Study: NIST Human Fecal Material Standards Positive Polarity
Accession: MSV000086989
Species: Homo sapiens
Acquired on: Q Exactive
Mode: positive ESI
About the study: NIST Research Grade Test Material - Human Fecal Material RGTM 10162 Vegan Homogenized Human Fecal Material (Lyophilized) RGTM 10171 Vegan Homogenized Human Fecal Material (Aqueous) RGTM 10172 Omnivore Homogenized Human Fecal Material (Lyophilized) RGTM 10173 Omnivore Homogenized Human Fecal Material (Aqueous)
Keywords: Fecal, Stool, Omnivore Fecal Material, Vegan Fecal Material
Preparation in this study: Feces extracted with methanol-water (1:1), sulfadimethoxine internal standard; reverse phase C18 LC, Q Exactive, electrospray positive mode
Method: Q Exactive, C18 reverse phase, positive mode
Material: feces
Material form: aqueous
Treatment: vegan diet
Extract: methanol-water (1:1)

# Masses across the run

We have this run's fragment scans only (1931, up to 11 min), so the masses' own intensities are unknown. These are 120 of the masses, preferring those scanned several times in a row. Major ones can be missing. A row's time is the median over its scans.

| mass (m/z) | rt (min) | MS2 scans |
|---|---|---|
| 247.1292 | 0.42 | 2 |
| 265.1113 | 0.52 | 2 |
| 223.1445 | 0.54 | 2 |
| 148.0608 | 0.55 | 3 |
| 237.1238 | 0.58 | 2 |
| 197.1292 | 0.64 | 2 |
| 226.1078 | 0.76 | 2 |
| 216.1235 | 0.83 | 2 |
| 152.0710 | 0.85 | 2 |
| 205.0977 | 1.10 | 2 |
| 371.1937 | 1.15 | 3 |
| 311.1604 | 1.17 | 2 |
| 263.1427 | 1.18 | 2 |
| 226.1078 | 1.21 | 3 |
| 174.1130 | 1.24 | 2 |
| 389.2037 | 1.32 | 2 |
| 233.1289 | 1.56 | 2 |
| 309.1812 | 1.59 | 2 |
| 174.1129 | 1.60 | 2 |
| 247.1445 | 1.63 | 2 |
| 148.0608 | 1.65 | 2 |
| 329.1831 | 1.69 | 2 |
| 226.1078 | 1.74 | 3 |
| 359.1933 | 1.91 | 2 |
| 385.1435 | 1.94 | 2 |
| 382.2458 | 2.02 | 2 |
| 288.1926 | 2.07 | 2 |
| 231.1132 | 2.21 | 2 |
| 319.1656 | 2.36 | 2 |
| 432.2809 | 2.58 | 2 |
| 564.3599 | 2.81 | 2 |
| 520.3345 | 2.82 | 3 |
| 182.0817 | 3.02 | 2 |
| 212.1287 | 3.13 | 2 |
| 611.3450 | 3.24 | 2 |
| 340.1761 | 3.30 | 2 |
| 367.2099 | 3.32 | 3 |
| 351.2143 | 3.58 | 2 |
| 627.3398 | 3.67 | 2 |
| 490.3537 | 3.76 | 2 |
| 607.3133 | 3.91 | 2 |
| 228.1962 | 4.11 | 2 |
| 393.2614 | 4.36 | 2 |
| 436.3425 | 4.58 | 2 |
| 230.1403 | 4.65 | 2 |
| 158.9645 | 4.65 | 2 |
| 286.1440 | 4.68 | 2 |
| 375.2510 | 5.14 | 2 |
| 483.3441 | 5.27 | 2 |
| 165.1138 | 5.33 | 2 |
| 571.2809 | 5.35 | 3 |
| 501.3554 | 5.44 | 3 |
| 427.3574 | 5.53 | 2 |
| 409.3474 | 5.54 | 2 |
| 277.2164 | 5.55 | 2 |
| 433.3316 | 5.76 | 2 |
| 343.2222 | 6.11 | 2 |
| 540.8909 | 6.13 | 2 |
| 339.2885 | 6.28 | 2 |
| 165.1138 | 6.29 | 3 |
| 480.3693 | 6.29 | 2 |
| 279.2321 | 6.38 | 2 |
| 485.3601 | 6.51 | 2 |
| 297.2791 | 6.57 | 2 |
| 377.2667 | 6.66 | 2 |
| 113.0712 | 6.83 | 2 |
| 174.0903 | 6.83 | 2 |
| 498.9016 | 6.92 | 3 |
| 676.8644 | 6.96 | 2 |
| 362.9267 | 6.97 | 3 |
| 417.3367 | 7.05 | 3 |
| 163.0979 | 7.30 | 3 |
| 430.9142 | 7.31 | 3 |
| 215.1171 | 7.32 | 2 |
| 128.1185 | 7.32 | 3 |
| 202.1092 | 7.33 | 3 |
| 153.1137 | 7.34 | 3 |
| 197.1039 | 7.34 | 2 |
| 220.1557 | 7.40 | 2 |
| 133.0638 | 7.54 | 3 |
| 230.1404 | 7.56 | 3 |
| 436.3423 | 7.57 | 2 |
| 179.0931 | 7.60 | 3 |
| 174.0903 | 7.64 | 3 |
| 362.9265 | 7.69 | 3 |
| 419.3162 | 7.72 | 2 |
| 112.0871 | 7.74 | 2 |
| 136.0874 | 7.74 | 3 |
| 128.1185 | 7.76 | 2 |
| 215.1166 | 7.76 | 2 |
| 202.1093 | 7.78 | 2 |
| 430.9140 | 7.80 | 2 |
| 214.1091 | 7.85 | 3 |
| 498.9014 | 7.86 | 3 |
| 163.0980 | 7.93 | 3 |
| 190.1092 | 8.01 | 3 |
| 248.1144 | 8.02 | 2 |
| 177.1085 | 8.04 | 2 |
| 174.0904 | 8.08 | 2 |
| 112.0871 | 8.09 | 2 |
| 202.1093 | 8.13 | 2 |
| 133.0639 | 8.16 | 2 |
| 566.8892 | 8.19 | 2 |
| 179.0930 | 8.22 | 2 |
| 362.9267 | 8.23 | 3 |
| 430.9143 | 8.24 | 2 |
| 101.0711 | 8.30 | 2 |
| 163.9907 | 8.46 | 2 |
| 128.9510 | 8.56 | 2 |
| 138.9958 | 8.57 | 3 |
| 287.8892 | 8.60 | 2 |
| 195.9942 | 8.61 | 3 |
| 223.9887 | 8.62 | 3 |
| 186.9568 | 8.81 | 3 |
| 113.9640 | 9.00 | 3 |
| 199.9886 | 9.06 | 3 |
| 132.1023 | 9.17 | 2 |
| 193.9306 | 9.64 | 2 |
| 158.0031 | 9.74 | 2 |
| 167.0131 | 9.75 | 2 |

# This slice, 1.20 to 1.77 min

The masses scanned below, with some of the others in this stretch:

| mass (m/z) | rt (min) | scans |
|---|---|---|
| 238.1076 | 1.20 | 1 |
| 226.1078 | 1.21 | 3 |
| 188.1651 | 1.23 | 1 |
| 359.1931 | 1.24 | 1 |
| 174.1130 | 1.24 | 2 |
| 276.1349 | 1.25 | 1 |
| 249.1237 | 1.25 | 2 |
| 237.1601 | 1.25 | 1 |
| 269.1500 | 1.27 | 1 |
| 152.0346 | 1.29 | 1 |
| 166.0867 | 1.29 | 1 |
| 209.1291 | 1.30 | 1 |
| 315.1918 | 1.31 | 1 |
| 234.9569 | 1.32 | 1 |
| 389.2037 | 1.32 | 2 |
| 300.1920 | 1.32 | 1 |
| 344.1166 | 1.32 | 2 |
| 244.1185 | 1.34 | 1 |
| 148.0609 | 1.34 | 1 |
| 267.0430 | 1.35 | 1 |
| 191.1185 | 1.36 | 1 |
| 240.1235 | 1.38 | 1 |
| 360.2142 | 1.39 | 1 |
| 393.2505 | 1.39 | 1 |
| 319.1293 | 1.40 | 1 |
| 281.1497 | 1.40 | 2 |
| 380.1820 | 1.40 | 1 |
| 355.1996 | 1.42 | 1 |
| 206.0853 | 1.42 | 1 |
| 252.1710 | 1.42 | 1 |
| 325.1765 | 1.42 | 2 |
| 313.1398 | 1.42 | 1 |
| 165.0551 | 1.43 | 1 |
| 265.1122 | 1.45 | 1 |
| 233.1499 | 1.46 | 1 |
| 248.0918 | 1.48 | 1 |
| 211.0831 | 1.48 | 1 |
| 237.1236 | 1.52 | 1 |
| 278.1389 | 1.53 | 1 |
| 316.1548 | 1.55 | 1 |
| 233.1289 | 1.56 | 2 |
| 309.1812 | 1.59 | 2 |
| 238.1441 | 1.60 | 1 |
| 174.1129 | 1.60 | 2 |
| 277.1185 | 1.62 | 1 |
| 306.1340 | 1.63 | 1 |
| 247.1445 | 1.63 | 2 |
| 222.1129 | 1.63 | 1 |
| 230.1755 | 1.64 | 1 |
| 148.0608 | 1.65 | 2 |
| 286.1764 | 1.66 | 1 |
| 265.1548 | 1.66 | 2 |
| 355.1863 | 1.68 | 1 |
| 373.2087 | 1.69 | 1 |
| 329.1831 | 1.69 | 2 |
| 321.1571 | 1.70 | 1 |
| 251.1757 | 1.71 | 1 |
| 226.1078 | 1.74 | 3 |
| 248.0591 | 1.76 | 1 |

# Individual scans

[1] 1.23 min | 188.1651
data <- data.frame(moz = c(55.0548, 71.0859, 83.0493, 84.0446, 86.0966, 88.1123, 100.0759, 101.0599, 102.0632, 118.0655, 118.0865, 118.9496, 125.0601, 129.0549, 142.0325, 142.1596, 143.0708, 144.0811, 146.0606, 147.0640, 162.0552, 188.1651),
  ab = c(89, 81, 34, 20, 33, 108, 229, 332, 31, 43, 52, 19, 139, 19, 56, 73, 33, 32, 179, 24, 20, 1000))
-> C10H22NO2+; most likely C10H21NO2 as [M+H]+. No structure assigned.
Candidates for C10H21NO2 [M+H]+, with the chance of each:
- 5-(pentan-2-ylamino)pentanoic acid, CCCC(C)NCCCCC(=O)O (0.05)
- 3-methyl-2-(pentan-2-ylamino)butanoic acid, CCCC(C)NC(C(=O)O)C(C)C (0.05)
- not listed (0.90)
Annotated peaks:
- 55.0548 C4H7+ (C6H15NO2 lost)
- 71.0859 C5H11+ (C5H11NO2 lost)
- 83.0493 C5H7O+
- 84.0446 C4H6NO+
- 86.0966 C5H12N+ (C5H10O2 lost)
- 88.1123 C5H14N+ (C5H8O2 lost)
- 100.0759 C5H10NO+ (C5H12O lost)
- 101.0599 C5H9O2+ (C5H13N lost)
- 118.0865 C5H12NO2+ (C5H10 lost)
- 142.1596 C9H20N+ (CH2O2 lost)
- 188.1651 C10H22NO2+ precursor

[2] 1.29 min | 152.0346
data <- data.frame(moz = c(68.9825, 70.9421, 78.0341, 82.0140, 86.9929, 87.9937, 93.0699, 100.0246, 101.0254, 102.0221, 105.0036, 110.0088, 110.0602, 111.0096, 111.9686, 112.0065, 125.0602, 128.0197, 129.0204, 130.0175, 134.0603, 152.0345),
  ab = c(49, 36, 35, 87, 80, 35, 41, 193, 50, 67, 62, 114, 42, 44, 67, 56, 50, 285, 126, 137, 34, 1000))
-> Neutral losses: C2H2O3 to 78.0341. Low-mass fragments fit 78.0341 C5H4N+. No formula scored well. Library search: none.

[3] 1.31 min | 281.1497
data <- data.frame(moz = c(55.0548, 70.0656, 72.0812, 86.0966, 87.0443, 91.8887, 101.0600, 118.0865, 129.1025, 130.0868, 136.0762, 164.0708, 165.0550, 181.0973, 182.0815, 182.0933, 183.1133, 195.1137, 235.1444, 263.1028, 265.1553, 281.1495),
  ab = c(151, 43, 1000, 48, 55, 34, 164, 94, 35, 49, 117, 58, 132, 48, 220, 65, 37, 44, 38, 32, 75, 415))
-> [M+H]+ of C14H20N2O4; probably Val-Tyr, CC(C)C(N)C(=O)NC(Cc1ccc(O)cc1)C(=O)O or a near isomer. Likely class: Carboxylic acids and derivatives.
Annotated peaks:
- 55.0548 C4H7+
- 70.0656 C4H8N+
- 72.0812 C4H10N+
- 86.0966 C5H12N+ (C9H9NO4 lost)
- 87.0443 C4H7O2+ (C10H14N2O2 lost)
- 101.0600 C5H9O2+ (C9H12N2O2 lost)
- 118.0865 C5H12NO2+ (C9H9NO2 lost)
- 130.0868 C6H12NO2+ (C8H9NO2 lost)
- 136.0762 C8H10NO+ (C6H11NO3 lost)
- 164.0708 C9H10NO2+ (C5H11NO2 lost)
- 165.0550 C9H9O3+ (C5H12N2O lost)
- 181.0973 C9H13N2O2+ (C5H8O2 lost)
- 182.0815 C9H12NO3+ (C5H9NO lost)
- 195.1137 C10H15N2O2+ (C4H6O2 lost)
- 281.1495 C14H21N2O4+ precursor

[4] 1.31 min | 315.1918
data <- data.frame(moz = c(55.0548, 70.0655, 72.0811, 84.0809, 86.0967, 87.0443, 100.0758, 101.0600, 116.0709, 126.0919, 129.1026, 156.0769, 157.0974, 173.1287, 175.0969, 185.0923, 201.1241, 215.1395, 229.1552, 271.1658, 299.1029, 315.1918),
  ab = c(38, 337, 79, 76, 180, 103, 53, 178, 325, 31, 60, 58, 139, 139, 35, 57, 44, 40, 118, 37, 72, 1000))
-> Best ion formula, uncertain: C15H27N2O5+.
Annotated peaks:
- 55.0548 C4H7+
- 70.0655 C4H8N+
- 72.0811 C4H10N+
- 84.0809 C5H10N+
- 86.0967 C5H12N+
- 87.0443 C4H7O2+
- 100.0758 C5H10NO+
- 101.0600 C5H9O2+
- 116.0709 C5H10NO2+ (C10H17NO3 lost)
- 126.0919 C7H12NO+ (C8H15NO4 lost)
- 129.1026 C6H13N2O+ (C9H14O4 lost)
- 157.0974 C7H13N2O2+ (C8H14O3 lost)
- 173.1287 C8H17N2O2+ (C7H10O3 lost)
- 175.0969 C8H15O4+ (C7H12N2O lost)
- 185.0923 C8H13N2O3+ (C7H14O2 lost)
- 201.1241 C9H17N2O3+ (C6H10O2 lost)
- 215.1395 C10H19N2O3+ (C5H8O2 lost)
- 229.1552 C11H21N2O3+ (C4H6O2 lost)
- 271.1658 C13H23N2O4+ (C2H4O lost)
- 315.1918 C15H27N2O5+ precursor

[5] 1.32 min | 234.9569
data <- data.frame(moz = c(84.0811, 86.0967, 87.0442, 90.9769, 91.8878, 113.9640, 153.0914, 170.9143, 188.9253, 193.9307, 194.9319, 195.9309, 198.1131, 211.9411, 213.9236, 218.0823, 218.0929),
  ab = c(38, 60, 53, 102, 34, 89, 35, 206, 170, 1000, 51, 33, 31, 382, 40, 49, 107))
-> Reads as inorganic or metal-containing ion.

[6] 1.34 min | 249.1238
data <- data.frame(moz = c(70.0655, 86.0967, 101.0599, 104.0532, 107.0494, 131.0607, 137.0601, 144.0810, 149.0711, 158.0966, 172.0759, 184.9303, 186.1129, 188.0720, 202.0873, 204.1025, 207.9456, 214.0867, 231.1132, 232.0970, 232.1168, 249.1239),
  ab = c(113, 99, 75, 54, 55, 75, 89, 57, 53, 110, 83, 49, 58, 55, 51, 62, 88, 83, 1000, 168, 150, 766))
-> Ion formula C13H17N2O3+; adduct and structure open.
Annotated peaks:
- 70.0655 C4H8N+ (C9H9NO3 lost)
- 86.0967 C5H12N+ (C8H5NO3 lost)
- 101.0599 C5H9O2+ (C8H8N2O lost)
- 107.0494 C7H7O+ (C6H10N2O2 lost)
- 131.0607 C8H7N2+ (C5H10O3 lost)
- 137.0601 C8H9O2+ (C5H8N2O lost)
- 144.0810 C10H10N+ (C3H7NO3 lost)
- 149.0711 C8H9N2O+ (C5H8O2 lost)
- 158.0966 C11H12N+ (C2H5NO3 lost)
- 172.0759 C11H10NO+ (C2H7NO2 lost)
- 188.0720 C11H10NO2+ (C2H7NO lost)
- 202.0873 C12H12NO2+ (CH5NO lost)
- 204.1025 C12H14NO2+ (CH3NO lost)
- 214.0867 C13H12NO2+ (H2O + NH3 lost)
- 231.1132 C13H15N2O2+ (H2O lost)
- 232.0970 C13H14NO3+ (NH3 lost)
- 249.1239 C13H17N2O3+ precursor

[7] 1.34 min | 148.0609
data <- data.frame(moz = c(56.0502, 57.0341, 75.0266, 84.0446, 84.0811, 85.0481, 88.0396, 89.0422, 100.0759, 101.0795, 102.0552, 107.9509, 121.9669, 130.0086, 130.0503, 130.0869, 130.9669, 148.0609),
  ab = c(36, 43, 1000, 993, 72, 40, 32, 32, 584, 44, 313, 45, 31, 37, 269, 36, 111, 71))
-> Best ion formula, uncertain: C5H10NO4+. This scan alone may not settle the call.

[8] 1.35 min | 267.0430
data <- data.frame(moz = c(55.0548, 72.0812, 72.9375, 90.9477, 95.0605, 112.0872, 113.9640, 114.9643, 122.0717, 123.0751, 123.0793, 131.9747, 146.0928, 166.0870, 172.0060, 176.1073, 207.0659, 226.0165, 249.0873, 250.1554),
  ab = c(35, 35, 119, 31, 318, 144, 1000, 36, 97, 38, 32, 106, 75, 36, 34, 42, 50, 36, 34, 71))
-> Likely iron adduct ion: FeC10H15N2O3+.

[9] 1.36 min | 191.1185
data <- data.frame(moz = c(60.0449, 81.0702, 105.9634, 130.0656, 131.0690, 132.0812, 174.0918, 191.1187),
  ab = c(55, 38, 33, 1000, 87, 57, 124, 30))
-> Likely Tryptophanol, NC(CO)Cc1c[nH]c2ccccc12 (C11H14N2O, [M+H]+). Likely class: Indoles and derivatives.
Candidates for C11H14N2O [M+H]+, with the chance of each:
- Tryptophanol, NC(CO)Cc1c[nH]c2ccccc12 (0.71)
- not listed (0.29)
Annotated peaks:
- 60.0449 C2H6NO+ (C9H9N lost)
- 130.0656 C9H8N+ indolylmethyl (quinolinium)
- 132.0812 C9H10N+ (piece *Cc1c[nH]c2ccccc12)
- 174.0918 C11H12NO+ (NH3 lost)
- 191.1187 C11H15N2O+ precursor

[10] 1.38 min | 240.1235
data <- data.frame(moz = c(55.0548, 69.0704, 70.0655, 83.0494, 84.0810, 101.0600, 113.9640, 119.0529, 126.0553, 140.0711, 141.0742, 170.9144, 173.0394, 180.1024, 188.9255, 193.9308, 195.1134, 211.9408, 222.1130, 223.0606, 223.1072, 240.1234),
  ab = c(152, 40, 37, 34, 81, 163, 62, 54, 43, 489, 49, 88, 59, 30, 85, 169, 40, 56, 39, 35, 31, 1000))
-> Best ion formula, uncertain: C12H18NO4+.
Annotated peaks:
- 55.0548 C4H7+ (C8H11NO4 lost)
- 69.0704 C5H9+ (C7H9NO4 lost)
- 70.0655 C4H8N+ (C8H10O4 lost)
- 83.0494 C5H7O+ (C7H11NO3 lost)
- 84.0810 C5H10N+ (C7H8O4 lost)
- 101.0600 C5H9O2+ (C7H9NO2 lost)
- 126.0553 C6H8NO2+ (C6H10O2 lost)
- 140.0711 C7H10NO2+ (C5H8O2 lost)
- 180.1024 C10H14NO2+ (C2H4O2 lost)
- 222.1130 C12H16NO3+ (H2O lost)
- 240.1234 C12H18NO4+ precursor

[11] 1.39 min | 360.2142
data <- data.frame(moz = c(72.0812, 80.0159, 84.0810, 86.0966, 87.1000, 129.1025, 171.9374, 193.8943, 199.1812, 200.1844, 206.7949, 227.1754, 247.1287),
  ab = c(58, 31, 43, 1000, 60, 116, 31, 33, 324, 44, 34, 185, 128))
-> C16H30N3O6+; most likely C16H29N3O6 as [M+H]+. No structure assigned.
Candidates for C16H29N3O6 [M+H]+, with the chance of each:
- Ile-Ile-Asp, CCC(C)C(N)C(=O)NC(C(=O)NC(CC(=O)O)C(=O)O)C(C)CC (0.11)
- Ile-Leu-Asp, CCC(C)C(N)C(=O)NC(CC(C)C)C(=O)NC(CC(=O)O)C(=O)O (0.09)
- Leu-Ile-Asp, CCC(C)C(NC(=O)C(N)CC(C)C)C(=O)NC(CC(=O)O)C(=O)O (0.08)
- Leu-Leu-Asp, CC(C)CC(N)C(=O)NC(CC(C)C)C(=O)NC(CC(=O)O)C(=O)O (0.06)
- not listed (0.66)
Annotated peaks:
- 72.0812 C4H10N+
- 84.0810 C5H10N+
- 86.0966 C5H12N+
- 129.1025 C6H13N2O+
- 199.1812 C11H23N2O+ (C5H7NO5 lost)
- 227.1754 C12H23N2O2+ (C4H7NO4 lost)
- 247.1287 C10H19N2O5+ (C6H11NO lost)

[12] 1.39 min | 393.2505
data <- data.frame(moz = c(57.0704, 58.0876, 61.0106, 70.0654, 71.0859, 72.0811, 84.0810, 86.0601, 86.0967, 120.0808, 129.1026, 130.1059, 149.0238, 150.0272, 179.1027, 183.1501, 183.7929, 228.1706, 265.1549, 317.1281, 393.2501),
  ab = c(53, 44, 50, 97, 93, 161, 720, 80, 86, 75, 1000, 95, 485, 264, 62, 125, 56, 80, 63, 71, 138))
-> [M+H]+ of C20H32N4O4; probably Val-Lys-Phe, CC(C)C(N)C(=O)NC(CCCCN)C(=O)NC(Cc1ccccc1)C(=O)O or a near isomer. Likely class: Polypeptides.
Annotated peaks:
- 57.0704 C4H9+
- 70.0654 C4H8N+
- 71.0859 C5H11+
- 72.0811 C4H10N+
- 84.0810 C5H10N+
- 86.0601 C4H8NO+
- 86.0967 C5H12N+
- 120.0808 C8H10N+
- 129.1026 C6H13N2O+
- 149.0238 C8H5O3+
- 179.1027 C6H15N2O4+
- 183.1501 C10H19N2O+
- 228.1706 C11H22N3O2+ (C9H11NO2 lost)
- 265.1549 C14H21N2O3+ (C6H12N2O lost)
- 393.2501 C20H33N4O4+ precursor

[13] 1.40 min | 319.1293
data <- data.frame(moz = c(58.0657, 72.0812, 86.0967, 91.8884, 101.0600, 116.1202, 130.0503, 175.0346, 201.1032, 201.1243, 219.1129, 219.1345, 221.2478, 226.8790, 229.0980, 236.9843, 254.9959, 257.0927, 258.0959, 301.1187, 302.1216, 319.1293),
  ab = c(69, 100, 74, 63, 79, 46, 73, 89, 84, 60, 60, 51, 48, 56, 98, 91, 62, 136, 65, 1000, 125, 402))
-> C16H19N2O5+; most likely C16H18N2O5 as [M+H]+. No structure assigned. This scan alone may not settle the call.
Annotated peaks:
- 58.0657 C3H8N+
- 72.0812 C4H10N+
- 86.0967 C5H12N+
- 101.0600 C5H9O2+
- 130.0503 C5H8NO3+ (C11H11NO2 lost)
- 175.0346 C5H7N2O5+ (C11H12 lost)
- 201.1032 C12H13N2O+ (C4H6O4 lost)
- 219.1129 C12H15N2O2+ (C4H4O3 lost)
- 229.0980 C13H13N2O2+ (C3H6O3 lost)
- 257.0927 C14H13N2O3+ (C2H6O2 lost)
- 301.1187 C16H17N2O4+ (H2O lost)
- 319.1293 C16H19N2O5+ precursor

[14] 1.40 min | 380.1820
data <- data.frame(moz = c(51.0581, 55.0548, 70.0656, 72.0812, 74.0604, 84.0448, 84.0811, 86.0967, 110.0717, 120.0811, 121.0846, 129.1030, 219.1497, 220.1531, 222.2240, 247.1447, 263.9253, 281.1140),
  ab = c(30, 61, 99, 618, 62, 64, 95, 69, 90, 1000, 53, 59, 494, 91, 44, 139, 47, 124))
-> [M+H]+ of C18H25N3O6; a weak lead is Val-Phe-Asp, CC(C)C(N)C(=O)NC(Cc1ccccc1)C(=O)NC(CC(=O)O)C(=O)O or something close to it. Likely class: Polypeptides.
Annotated peaks:
- 55.0548 C4H7+
- 70.0656 C4H8N+
- 72.0812 C4H10N+
- 74.0604 C3H8NO+
- 84.0448 C4H6NO+
- 84.0811 C5H10N+
- 86.0967 C5H12N+
- 110.0717 C5H8N3+
- 120.0811 C8H10N+
- 129.1030 C6H13N2O+
- 219.1497 C13H19N2O+ (C5H7NO5 lost)
- 247.1447 C14H19N2O2+ (C4H7NO4 lost)
- 281.1140 C13H17N2O5+ (C5H9NO lost)

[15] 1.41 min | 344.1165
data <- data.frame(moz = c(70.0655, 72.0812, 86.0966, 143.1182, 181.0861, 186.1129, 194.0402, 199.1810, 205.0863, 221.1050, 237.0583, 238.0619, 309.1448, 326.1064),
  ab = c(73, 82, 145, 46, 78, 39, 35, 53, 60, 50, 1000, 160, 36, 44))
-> Low-mass fragments fit 86.0966 C5H12N+, 72.0812 C4H10N+, 70.0655 C4H8N+. No formula scored well. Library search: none.

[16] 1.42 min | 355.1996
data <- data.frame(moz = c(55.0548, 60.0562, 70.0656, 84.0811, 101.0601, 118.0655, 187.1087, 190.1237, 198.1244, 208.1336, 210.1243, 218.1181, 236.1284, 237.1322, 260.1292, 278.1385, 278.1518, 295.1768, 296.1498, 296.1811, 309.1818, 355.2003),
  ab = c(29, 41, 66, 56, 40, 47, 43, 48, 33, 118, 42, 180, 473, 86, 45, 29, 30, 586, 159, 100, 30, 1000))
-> Low-mass fragments fit 118.0655 C8H8N+, 101.0601 C5H9O2+, 84.0811 C5H10N+, 70.0656 C4H8N+. No formula scored well. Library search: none.

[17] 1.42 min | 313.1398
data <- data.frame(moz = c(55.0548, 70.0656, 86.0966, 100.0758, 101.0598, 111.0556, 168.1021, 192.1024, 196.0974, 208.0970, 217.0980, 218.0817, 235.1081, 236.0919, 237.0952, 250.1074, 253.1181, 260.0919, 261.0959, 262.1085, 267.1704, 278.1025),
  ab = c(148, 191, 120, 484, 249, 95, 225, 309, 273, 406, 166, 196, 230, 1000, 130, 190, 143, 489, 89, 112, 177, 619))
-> Best ion formula, uncertain: C14H21N2O6+.
Annotated peaks:
- 55.0548 C4H7+
- 70.0656 C4H8N+
- 86.0966 C5H12N+
- 100.0758 C5H10NO+
- 101.0598 C5H9O2+
- 111.0556 C5H7N2O+
- 168.1021 C9H14NO2+ (C5H7NO4 lost)
- 192.1024 C11H14NO2+ (C3H7NO4 lost)
- 196.0974 C10H14NO3+ (C4H7NO3 lost)
- 208.0970 C11H14NO3+ (C3H7NO3 lost)
- 217.0980 C12H13N2O2+
- 218.0817 C12H12NO3+
- 235.1081 C12H15N2O3+ (C2H6O3 lost)
- 236.0919 C12H14NO4+ (C2H7NO2 lost)
- 250.1074 C13H16NO4+ (CH5NO2 lost)
- 253.1181 C12H17N2O4+ (C2H4O2 lost)
- 260.0919 C14H14NO4+ (2 H2O + NH3 lost)
- 278.1025 C14H16NO5+ (H2O + NH3 lost)

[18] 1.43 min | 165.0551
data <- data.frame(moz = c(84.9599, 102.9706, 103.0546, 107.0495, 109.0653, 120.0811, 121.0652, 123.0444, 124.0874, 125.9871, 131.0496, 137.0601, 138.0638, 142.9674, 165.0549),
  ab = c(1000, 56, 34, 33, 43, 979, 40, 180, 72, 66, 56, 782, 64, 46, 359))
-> Neutral losses: CO to 137.0601, C2H2O to 123.0444. Low-mass fragments fit 137.0601 C8H9O2+, 123.0444 C7H7O2+. No formula scored well. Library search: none.

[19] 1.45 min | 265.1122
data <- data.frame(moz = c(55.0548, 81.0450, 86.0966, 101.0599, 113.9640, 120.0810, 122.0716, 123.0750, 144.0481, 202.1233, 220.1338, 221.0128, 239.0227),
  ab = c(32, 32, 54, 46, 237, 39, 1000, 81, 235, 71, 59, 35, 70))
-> Ion formula C12H17N4OS+; adduct and structure open. Likely class: Diazines.
Annotated peaks:
- 86.0966 C5H12N+ (C7H5N3OS lost)
- 122.0716 C6H8N3+ (C6H9NOS lost)
- 144.0481 C6H10NOS+ (C6H7N3 lost)

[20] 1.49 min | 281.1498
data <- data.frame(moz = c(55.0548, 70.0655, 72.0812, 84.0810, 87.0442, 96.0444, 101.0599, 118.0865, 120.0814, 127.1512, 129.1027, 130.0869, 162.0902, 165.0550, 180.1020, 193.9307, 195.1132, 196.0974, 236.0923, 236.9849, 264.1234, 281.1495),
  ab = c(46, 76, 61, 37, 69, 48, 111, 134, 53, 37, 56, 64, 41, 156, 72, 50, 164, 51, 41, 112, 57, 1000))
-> Ion formula C14H21N2O4+; adduct and structure open.
Candidates for C14H20N2O4 [M+H]+, with the chance of each:
- 2-(5-aminopentanoylamino)-3-(4-hydroxyphenyl)propanoic acid, NCCCCC(=O)NC(Cc1ccc(O)cc1)C(=O)O (0.24)
- Val-Tyr, CC(C)C(N)C(=O)NC(Cc1ccc(O)cc1)C(=O)O (0.06)
- not listed (0.70)
Annotated peaks:
- 55.0548 C4H7+
- 70.0655 C4H8N+
- 72.0812 C4H10N+
- 84.0810 C5H10N+ (C9H11NO4 lost)
- 87.0442 C4H7O2+ (C10H14N2O2 lost)
- 96.0444 C5H6NO+ (C9H15NO3 lost)
- 101.0599 C5H9O2+ (C9H12N2O2 lost)
- 118.0865 C5H12NO2+ (C9H9NO2 lost)
- 120.0814 C8H10N+ (C6H11NO4 lost)
- 129.1027 C6H13N2O+ (C8H8O3 lost)
- 130.0869 C6H12NO2+ (C8H9NO2 lost)
- 165.0550 C9H9O3+ (C5H12N2O lost)
- 180.1020 C10H14NO2+ (C4H7NO2 lost)
- 195.1132 C10H15N2O2+ (C4H6O2 lost)
- 196.0974 C10H14NO3+ (C4H7NO lost)
- 236.0923 C12H14NO4+ (C2H7N lost)
- 264.1234 C14H18NO4+ (NH3 lost)
- 281.1495 C14H21N2O4+ precursor

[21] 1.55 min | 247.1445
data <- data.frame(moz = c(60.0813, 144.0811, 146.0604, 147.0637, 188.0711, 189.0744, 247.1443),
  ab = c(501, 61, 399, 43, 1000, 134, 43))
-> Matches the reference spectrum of Hypaphorine. Formula C14H18N2O2, ion [M+H]+, structure C[N+](C)(C)C(Cc1c[nH]c2ccccc12)C(=O)[O-]. Compound class: Organic acids and derivatives > Carboxylic acids and derivatives.
Annotated peaks:
- 60.0813 C3H10N+ protonated trimethylamine
- 144.0811 C10H10N+ (C4H9NO2 lost)
- 146.0604 C9H8NO+ (C5H11NO lost)
- 188.0711 C11H10NO2+ (C3H9N lost)
- 247.1443 C14H19N2O2+ precursor

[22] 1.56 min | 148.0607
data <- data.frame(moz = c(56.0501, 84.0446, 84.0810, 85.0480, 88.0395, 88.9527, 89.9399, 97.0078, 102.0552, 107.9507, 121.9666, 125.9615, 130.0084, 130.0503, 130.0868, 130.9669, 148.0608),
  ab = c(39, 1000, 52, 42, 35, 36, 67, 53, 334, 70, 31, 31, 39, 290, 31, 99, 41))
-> [M+H]+ of C5H9NO4: glutamic acid, NC(CCC(=O)O)C(=O)O. Likely class: Carboxylic acids and derivatives.
Candidates for C5H9NO4 [M+H]+, with the chance of each:
- glutamic acid, NC(CCC(=O)O)C(=O)O (0.92)
- not listed (0.08)
Annotated peaks:
- 84.0446 C4H6NO+ (CH2O2 + H2O lost)
- 102.0552 C4H8NO2+ (CH2O2 lost)
- 130.0503 C5H8NO3+ (H2O lost)
- 148.0608 C5H10NO4+ precursor

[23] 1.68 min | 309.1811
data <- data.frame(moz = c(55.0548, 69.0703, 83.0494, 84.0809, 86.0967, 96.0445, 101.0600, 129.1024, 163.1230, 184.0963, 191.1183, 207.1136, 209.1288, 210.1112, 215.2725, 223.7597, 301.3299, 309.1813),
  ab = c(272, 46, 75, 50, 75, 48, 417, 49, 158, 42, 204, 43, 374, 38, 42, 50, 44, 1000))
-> Ion formula C16H25N2O4+; adduct and structure open.
Annotated peaks:
- 55.0548 C4H7+
- 69.0703 C5H9+
- 83.0494 C5H7O+
- 84.0809 C5H10N+
- 86.0967 C5H12N+
- 96.0445 C5H6NO+
- 101.0600 C5H9O2+
- 129.1024 C6H13N2O+ (C10H12O3 lost)
- 163.1230 C10H15N2+ (C6H10O4 lost)
- 184.0963 C9H14NO3+ (C7H11NO lost)
- 191.1183 C11H15N2O+ (C5H10O3 lost)
- 207.1136 C11H15N2O2+ (C5H10O2 lost)
- 209.1288 C11H17N2O2+ (C5H8O2 lost)
- 309.1813 C16H25N2O4+ precursor

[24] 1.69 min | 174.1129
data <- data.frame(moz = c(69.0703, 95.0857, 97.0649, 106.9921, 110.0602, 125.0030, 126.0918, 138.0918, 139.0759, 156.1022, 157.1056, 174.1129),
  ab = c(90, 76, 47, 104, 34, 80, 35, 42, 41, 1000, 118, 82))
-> C8H16NO3+; most likely C8H15NO3 as [M+H]+. No structure assigned.
Candidates for C8H15NO3 [M+H]+, with the chance of each:
- 8-amino-3-oxooctanoic acid, NCCCCCC(=O)CC(=O)O (0.10)
- not listed (0.90)
Annotated peaks:
- 69.0703 C5H9+ (C3H7NO3 lost)
- 95.0857 C7H11+ (CH5NO3 lost)
- 97.0649 C6H9O+ (C2H7NO2 lost)
- 138.0918 C8H12NO+ (2 H2O lost)
- 139.0759 C8H11O2+ (H2O + NH3 lost)
- 156.1022 C8H14NO2+ (H2O lost)
- 174.1129 C8H16NO3+ precursor

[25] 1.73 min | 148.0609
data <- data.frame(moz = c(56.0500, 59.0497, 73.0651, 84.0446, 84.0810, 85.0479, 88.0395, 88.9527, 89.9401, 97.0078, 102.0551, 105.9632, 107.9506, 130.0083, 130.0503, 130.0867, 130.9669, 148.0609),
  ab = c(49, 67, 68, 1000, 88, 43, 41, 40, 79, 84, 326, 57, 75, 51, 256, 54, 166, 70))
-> [M+H]+ of C5H9NO4: glutamic acid, NC(CCC(=O)O)C(=O)O. Likely class: Carboxylic acids and derivatives.
Candidates for C5H9NO4 [M+H]+, with the chance of each:
- glutamic acid, NC(CCC(=O)O)C(=O)O (0.90)
- not listed (0.10)
Annotated peaks:
- 56.0500 C3H6N+ (C2H4O4 lost)
- 59.0497 C3H7O+ (C2H3NO3 lost)
- 73.0651 C4H9O+ (CHNO3 lost)
- 84.0446 C4H6NO+ (CH2O2 + H2O lost)
- 88.0395 C3H6NO2+ (C2H4O2 lost)
- 102.0551 C4H8NO2+ (CH2O2 lost)
- 130.0503 C5H8NO3+ (H2O lost)
- 148.0609 C5H10NO4+ precursor

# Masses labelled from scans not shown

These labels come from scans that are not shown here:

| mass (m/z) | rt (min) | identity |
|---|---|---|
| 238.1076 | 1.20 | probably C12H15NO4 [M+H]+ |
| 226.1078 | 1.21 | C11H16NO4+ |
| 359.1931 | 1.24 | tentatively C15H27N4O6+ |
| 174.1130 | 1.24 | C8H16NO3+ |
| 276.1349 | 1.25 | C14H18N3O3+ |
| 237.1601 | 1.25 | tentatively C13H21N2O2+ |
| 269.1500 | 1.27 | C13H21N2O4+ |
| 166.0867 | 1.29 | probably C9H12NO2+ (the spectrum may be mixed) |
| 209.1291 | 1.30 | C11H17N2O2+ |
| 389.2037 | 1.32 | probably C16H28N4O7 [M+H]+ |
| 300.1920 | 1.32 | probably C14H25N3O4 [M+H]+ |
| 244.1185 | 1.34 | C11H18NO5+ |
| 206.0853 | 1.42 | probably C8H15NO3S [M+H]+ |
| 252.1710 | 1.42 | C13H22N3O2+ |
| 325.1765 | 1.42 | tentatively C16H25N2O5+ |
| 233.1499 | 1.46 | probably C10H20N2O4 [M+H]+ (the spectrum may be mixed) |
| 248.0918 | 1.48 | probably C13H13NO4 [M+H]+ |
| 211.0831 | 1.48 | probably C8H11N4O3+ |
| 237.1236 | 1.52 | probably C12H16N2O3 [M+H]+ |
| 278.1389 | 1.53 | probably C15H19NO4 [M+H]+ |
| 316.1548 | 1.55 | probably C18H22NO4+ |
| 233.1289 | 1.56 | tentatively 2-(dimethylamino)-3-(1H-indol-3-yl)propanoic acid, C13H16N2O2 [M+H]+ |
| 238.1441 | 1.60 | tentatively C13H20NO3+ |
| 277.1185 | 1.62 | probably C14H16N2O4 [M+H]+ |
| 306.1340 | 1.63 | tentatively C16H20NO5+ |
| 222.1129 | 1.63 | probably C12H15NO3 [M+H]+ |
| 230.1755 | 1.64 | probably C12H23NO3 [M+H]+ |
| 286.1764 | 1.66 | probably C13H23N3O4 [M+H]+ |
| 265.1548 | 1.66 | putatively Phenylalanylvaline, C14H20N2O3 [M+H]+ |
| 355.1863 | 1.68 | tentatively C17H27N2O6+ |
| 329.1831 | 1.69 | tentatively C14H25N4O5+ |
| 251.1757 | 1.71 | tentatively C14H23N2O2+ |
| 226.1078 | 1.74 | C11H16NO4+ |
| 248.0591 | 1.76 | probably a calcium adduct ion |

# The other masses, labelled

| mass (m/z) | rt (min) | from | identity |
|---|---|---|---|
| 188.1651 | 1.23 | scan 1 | probably C10H21NO2 [M+H]+ |
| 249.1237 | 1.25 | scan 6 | C13H17N2O3+ |
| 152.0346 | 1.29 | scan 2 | unknown |
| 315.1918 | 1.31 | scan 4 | tentatively C15H27N2O5+ |
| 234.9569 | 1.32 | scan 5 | probably an inorganic or metal-containing ion |
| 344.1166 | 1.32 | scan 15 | unknown |
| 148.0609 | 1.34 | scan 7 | tentatively C5H10NO4+ |
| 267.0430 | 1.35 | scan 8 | probably an iron adduct ion |
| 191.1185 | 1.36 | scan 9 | likely Tryptophanol, C11H14N2O [M+H]+ |
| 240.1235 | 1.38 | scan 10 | tentatively C12H18NO4+ |
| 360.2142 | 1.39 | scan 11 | probably C16H29N3O6 [M+H]+ |
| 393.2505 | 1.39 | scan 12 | likely Val-Lys-Phe or an isomer, C20H32N4O4 [M+H]+ |
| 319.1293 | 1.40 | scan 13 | probably C16H18N2O5 [M+H]+ |
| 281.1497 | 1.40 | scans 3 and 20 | likely Val-Tyr or an isomer, C14H20N2O4 [M+H]+ |
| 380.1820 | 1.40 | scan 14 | tentatively Val-Phe-Asp or an isomer, C18H25N3O6 [M+H]+ |
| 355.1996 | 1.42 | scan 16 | unknown |
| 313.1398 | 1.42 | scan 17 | tentatively C14H21N2O6+ |
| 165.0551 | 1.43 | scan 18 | unknown |
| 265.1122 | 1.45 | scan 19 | C12H17N4OS+ |
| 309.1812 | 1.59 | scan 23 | C16H25N2O4+ |
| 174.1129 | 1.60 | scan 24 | probably C8H15NO3 [M+H]+ |
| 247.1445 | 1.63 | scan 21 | putatively Hypaphorine, C14H18N2O2 [M+H]+ |
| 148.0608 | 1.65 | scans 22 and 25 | glutamic acid, C5H9NO4 [M+H]+ |
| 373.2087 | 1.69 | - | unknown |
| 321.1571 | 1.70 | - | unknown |